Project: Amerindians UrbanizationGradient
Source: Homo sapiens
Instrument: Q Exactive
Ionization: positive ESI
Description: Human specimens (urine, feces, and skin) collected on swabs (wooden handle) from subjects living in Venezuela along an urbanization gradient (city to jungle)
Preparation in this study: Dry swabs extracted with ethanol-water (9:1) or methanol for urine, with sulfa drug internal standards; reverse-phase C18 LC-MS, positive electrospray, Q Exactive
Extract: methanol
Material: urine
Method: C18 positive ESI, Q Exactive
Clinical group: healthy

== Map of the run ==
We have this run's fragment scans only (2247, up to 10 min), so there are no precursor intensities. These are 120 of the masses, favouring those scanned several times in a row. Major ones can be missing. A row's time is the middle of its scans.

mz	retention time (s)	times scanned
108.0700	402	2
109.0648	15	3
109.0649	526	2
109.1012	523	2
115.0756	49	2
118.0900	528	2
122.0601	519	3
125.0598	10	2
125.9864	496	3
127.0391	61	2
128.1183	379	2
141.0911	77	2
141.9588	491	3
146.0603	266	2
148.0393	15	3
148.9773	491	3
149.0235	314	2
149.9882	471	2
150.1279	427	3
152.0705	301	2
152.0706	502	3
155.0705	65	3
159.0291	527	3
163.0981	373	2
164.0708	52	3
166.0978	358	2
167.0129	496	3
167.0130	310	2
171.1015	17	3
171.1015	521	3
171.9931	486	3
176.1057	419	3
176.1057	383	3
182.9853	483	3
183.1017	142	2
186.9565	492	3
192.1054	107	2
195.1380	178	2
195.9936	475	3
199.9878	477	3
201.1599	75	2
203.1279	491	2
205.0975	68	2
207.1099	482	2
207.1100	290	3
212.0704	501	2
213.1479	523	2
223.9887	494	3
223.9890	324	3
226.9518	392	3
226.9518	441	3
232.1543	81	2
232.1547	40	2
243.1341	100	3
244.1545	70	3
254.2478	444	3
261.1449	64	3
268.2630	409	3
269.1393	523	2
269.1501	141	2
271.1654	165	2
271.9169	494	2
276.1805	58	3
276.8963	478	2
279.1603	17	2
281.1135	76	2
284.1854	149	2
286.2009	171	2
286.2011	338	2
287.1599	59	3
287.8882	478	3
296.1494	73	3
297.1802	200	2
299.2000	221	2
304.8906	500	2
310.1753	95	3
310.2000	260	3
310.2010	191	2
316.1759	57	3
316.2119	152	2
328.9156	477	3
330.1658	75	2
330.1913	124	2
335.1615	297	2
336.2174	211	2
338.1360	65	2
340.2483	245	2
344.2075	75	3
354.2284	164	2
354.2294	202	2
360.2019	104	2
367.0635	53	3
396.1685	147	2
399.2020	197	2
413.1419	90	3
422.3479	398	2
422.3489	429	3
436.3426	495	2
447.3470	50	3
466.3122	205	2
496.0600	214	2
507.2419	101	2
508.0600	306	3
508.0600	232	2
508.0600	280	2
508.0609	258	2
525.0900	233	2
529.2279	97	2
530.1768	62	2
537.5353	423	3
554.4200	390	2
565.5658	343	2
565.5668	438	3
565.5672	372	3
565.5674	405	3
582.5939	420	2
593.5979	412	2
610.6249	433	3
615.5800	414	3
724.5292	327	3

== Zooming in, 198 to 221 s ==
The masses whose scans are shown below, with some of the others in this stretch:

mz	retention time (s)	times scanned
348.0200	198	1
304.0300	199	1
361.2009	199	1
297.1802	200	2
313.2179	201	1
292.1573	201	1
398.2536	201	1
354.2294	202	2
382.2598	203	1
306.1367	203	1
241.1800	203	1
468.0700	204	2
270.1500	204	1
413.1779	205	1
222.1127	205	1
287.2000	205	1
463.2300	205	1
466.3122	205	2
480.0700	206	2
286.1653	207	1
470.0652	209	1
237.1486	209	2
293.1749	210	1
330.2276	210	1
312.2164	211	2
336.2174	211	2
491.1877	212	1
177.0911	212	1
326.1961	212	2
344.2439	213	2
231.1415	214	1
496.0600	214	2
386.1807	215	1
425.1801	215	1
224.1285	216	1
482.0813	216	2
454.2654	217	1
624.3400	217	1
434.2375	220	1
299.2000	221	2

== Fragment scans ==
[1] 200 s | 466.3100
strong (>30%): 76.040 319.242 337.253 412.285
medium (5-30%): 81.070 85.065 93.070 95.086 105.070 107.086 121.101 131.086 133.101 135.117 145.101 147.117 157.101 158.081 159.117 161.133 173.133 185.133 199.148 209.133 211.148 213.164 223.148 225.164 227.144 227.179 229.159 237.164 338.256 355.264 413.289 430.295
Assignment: Low-mass fragments fit 173.133 C13H17+, 161.133 C12H17+, 159.117 C12H15+, 158.081 C7H12NO3+, 157.101 C12H13+, 147.117 C11H15+, 145.101 C11H13+, 135.117 C10H15+, 133.101 C10H13+, 131.086 C10H11+, 121.101 C9H13+, 107.086 C8H11+, 105.070 C8H9+, 95.086 C7H11+, 93.070 C7H9+, 85.065 C5H9O+, 81.070 C6H9+, 76.040 C2H6NO2+. Tentative formulas, best first: C26H45NO4P+, score 0.09. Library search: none.

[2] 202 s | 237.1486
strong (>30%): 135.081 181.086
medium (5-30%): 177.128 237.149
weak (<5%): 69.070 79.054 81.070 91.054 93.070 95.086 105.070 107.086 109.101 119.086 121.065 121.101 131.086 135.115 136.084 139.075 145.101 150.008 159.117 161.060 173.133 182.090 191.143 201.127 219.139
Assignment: The ion is C14H21O3+.
Peak assignments: 237.149 precursor; 191.143 C13H19O+; 181.086 C10H13O3+; 177.128 C12H17O+; 135.081 C9H11O+

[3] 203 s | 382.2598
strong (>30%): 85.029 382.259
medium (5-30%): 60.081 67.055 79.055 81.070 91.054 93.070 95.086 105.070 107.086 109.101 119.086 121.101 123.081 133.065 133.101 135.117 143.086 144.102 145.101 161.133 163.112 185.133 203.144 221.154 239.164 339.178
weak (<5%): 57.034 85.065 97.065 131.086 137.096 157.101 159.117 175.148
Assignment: Lipid: CAR 14:3;O (C21H35NO5, [M+H]+).
Peak assignments: 382.259 precursor; 239.164 C14H23O3+; 221.154 C14H21O2+; 203.144 C14H19O+; 185.133 C14H17+; 175.148 C13H19+; 163.112 C11H15O+; 161.133 C12H17+; 159.117 C12H15+; 157.101 C12H13+; 145.101 C11H13+; 144.102 C7H14NO2+; 143.086 C11H11+; 137.096 C9H13O+; 135.117 C10H15+; 133.101 C10H13+; 133.065 C9H9O+; 131.086 C10H11+; 123.081 C8H11O+; 121.101 C9H13+; 119.086 C9H11+; 109.101 C8H13+; 107.086 C8H11+; 105.070 C8H9+; 97.065 C6H9O+; 95.086 C7H11+; 93.070 C7H9+; 91.054 C7H7+; 85.065 C5H9O+; 85.029 C4H5O2+; 81.070 C6H9+; 79.055 C6H7+; 67.055 C5H7+; 60.081 C3H10N+; 57.034 C3H5O+

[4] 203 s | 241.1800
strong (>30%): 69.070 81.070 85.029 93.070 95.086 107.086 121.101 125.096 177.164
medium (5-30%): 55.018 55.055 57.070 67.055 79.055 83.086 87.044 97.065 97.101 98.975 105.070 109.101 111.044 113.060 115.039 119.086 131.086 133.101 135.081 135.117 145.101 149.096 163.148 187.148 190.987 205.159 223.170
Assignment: The ion is C14H25O3+.
Peak assignments: 223.170 C14H23O2+; 205.159 C14H21O+; 187.148 C14H19+; 177.164 C13H21+; 163.148 C12H19+; 145.101 C11H13+; 135.117 C10H15+; 131.086 C10H11+; 125.096 C8H13O+; 121.101 C9H13+; 119.086 C9H11+; 115.039 C5H7O3+; 113.060 C6H9O2+; 111.044 C6H7O2+; 109.101 C8H13+; 107.086 C8H11+; 105.070 C8H9+; 97.101 C7H13+; 97.065 C6H9O+; 95.086 C7H11+; 93.070 C7H9+; 87.044 C4H7O2+; 85.029 C4H5O2+; 83.086 C6H11+; 81.070 C6H9+; 79.055 C6H7+; 69.070 C5H9+; 67.055 C5H7+; 57.070 C4H9+; 55.055 C4H7+; 55.018 C3H3O+

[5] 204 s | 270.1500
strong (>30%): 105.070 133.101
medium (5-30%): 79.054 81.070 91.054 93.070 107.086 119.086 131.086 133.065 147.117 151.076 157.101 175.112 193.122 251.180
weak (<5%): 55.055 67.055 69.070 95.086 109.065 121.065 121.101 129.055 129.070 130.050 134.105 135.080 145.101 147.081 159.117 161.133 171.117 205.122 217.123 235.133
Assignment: Low-mass fragments fit 157.101 C12H13+, 147.117 C11H15+, 133.101 C10H13+, 131.086 C10H11+, 119.086 C9H11+, 107.086 C8H11+, 105.070 C8H9+, 93.070 C7H9+, 91.054 C7H7+, 81.070 C6H9+, 79.054 C6H7+. Possible markers: 91.054 (benzyl or tropylium). Tentative formulas, best first: C17H20NO2+, score 0.40. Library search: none.

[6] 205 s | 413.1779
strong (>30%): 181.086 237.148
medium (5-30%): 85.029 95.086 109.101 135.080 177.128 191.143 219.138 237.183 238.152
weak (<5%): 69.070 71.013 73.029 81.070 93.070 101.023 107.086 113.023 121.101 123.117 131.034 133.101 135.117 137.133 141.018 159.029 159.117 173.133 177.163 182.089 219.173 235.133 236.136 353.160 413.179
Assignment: Likely formula C18H30O9 ([M+Na]+, ion C18H30NaO9+). This ion alone may not settle the call.
Peak assignments: 413.179 precursor; 237.183 C13H26NaO2+; 237.148 C14H21O3+; 219.138 C14H19O2+; 191.143 C13H19O+; 181.086 C10H13O3+; 177.128 C12H17O+; 135.080 C9H11O+; 121.101 C9H13+; 113.023 C5H5O3+; 109.101 C8H13+; 95.086 C7H11+; 85.029 C4H5O2+

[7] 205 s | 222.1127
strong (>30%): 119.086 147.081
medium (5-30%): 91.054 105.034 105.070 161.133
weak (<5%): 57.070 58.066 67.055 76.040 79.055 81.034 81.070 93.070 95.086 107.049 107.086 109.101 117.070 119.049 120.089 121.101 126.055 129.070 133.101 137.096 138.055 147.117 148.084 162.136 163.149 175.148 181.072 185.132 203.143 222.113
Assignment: The ion is C12H16NO3+. Likely class: Carboxylic acids and derivatives.
Peak assignments: 222.113 precursor; 147.081 C10H11O+; 129.070 C10H9+; 119.086 C9H11+; 117.070 C9H9+; 105.070 C8H9+; 105.034 C7H5O+; 91.054 C7H7+

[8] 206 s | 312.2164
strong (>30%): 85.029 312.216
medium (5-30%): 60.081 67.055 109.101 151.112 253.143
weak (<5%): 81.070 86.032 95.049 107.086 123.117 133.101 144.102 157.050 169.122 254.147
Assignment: Fragments are those of a acylcarnitine. Mass fits CAR 10:2, C17H29NO4, as [M+H]+.
Peak assignments: 312.216 precursor; 253.143 C14H21O4+; 151.112 C10H15O+; 123.117 C9H15+; 109.101 C8H13+; 85.029 C4H5O2+; 67.055 C5H7+; 60.081 C3H10N+

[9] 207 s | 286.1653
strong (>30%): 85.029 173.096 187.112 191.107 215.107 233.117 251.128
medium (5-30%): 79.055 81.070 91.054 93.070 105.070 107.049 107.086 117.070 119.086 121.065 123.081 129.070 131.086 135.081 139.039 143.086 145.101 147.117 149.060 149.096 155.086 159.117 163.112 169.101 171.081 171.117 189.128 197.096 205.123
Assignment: Likely formula C14H20O5 ([M+NH4]+, ion C14H24NO5+).
Peak assignments: 251.128 C14H19O4+; 233.117 C14H17O3+; 215.107 C14H15O2+; 205.123 C13H17O2+; 197.096 C14H13O+; 191.107 C12H15O2+; 189.128 C13H17O+; 187.112 C13H15O+; 173.096 C12H13O+; 171.117 C13H15+; 171.081 C12H11O+; 169.101 C13H13+; 163.112 C11H15O+; 159.117 C12H15+; 155.086 C12H11+; 149.096 C10H13O+; 149.060 C9H9O2+; 147.117 C11H15+; 145.101 C11H13+; 143.086 C11H11+; 139.039 C7H7O3+; 135.081 C9H11O+; 131.086 C10H11+; 129.070 C10H9+; 123.081 C8H11O+; 121.065 C8H9O+; 119.086 C9H11+; 117.070 C9H9+; 107.086 C8H11+; 107.049 C7H7O+; 105.070 C8H9+; 93.070 C7H9+; 91.054 C7H7+; 85.029 C4H5O2+; 81.070 C6H9+; 79.055 C6H7+

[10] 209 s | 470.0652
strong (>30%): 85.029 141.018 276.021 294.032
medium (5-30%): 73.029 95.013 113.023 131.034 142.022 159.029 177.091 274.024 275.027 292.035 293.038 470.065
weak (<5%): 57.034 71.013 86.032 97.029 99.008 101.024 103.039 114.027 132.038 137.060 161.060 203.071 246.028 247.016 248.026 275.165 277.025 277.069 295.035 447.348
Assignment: Precursor loses C6H8O6 to 294.032. Low-mass fragments fit 113.023 C5H5O3+, 95.013 C5H3O2+, 85.029 C4H5O2+, 73.029 C3H5O2+. No formula scored well. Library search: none.

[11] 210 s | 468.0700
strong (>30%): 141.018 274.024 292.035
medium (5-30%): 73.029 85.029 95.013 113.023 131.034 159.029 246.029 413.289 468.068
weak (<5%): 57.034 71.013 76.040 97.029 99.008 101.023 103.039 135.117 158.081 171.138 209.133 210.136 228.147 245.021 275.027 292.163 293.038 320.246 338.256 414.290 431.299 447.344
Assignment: Low-mass fragments fit 113.023 C5H5O3+, 95.013 C5H3O2+, 85.029 C4H5O2+, 73.029 C3H5O2+. Tentative formulas, best first: C20H19ClNO10+, score 0.10. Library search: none.

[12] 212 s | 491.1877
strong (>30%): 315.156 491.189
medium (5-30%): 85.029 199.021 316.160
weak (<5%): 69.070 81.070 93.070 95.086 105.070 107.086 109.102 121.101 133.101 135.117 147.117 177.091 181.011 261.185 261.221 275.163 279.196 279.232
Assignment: Likely formula C23H32O10 ([M+Na]+, ion C23H32NaO10+). This ion alone may not settle the call.
Peak assignments: 491.189 precursor; 315.156 C17H24NaO4+; 199.021 C6H8NaO6+; 85.029 C4H5O2+

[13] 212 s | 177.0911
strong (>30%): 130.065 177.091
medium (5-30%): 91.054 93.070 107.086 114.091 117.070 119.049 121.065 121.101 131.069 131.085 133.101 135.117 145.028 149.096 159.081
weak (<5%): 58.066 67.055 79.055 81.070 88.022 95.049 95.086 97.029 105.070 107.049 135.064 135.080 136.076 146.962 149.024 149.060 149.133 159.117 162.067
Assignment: The ion is C11H13O2+.

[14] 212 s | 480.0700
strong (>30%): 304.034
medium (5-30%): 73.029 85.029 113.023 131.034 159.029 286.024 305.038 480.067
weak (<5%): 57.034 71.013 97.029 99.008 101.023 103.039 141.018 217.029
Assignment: Low-mass fragments fit 113.023 C5H5O3+, 85.029 C4H5O2+, 73.029 C3H5O2+. Tentative formulas, best first: C25H15NNaO8+, score 0.41. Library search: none.

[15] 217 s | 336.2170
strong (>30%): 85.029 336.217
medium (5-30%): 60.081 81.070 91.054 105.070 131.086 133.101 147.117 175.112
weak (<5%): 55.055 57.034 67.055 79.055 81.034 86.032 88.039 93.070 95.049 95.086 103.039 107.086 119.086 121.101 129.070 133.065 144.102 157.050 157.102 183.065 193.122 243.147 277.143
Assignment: The ion is C19H30NO4+. Likely class: Fatty Acyls.
Peak assignments: 336.217 precursor; 277.143 C16H21O4+; 175.112 C12H15O+; 147.117 C11H15+; 144.102 C7H14NO2+; 133.101 C10H13+; 131.086 C10H11+; 105.070 C8H9+; 91.054 C7H7+; 85.029 C4H5O2+; 81.070 C6H9+; 60.081 C3H10N+

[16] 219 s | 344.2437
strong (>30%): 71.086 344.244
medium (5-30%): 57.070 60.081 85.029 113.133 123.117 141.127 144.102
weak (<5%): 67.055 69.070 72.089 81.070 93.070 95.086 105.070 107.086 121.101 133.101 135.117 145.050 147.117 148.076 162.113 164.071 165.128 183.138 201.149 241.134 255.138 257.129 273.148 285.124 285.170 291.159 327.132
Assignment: Fragments are those of a acylcarnitine. Mass fits CAR 11:1;O, C18H33NO5, as [M+H]+.
Peak assignments: 344.244 precursor; 285.170 C15H25O5+; 201.149 C11H21O3+; 164.071 C9H10NO2+; 162.113 C7H16NO3+; 148.076 C9H10NO+; 145.050 C6H9O4+; 144.102 C7H14NO2+; 141.127 C9H17O+; 123.117 C9H15+; 113.133 C8H17+; 85.029 C4H5O2+; 81.070 C6H9+; 71.086 C5H11+; 60.081 C3H10N+; 57.070 C4H9+

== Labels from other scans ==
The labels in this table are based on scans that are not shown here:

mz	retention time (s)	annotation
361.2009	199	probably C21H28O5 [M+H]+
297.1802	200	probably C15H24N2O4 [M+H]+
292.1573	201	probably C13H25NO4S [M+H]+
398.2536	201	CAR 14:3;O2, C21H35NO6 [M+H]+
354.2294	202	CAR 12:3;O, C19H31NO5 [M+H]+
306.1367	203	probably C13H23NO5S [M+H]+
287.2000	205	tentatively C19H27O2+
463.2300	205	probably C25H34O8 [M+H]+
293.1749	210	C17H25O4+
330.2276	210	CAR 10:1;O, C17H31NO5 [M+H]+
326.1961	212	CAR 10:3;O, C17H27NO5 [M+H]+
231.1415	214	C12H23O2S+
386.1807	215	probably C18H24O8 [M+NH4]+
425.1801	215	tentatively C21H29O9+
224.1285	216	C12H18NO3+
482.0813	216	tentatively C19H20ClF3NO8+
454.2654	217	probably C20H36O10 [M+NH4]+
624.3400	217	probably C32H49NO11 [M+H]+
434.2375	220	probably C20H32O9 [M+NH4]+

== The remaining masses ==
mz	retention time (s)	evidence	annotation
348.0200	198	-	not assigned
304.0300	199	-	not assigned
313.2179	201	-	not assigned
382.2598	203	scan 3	CAR 14:3;O, C21H35NO5 [M+H]+
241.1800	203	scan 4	C14H25O3+
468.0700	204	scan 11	not assigned
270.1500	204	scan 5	not assigned
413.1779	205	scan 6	probably C18H30O9 [M+Na]+
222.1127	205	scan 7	C12H16NO3+
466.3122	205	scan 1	not assigned
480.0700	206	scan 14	not assigned
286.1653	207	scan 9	probably C14H20O5 [M+NH4]+
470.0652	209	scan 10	not assigned
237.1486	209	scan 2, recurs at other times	C14H21O3+ (perhaps background, or a peak's tail)
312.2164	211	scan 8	CAR 10:2, C17H29NO4 [M+H]+
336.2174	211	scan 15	C19H30NO4+
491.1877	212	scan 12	probably C23H32O10 [M+Na]+
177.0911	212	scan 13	probably C11H13O2+
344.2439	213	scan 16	CAR 11:1;O, C18H33NO5 [M+H]+
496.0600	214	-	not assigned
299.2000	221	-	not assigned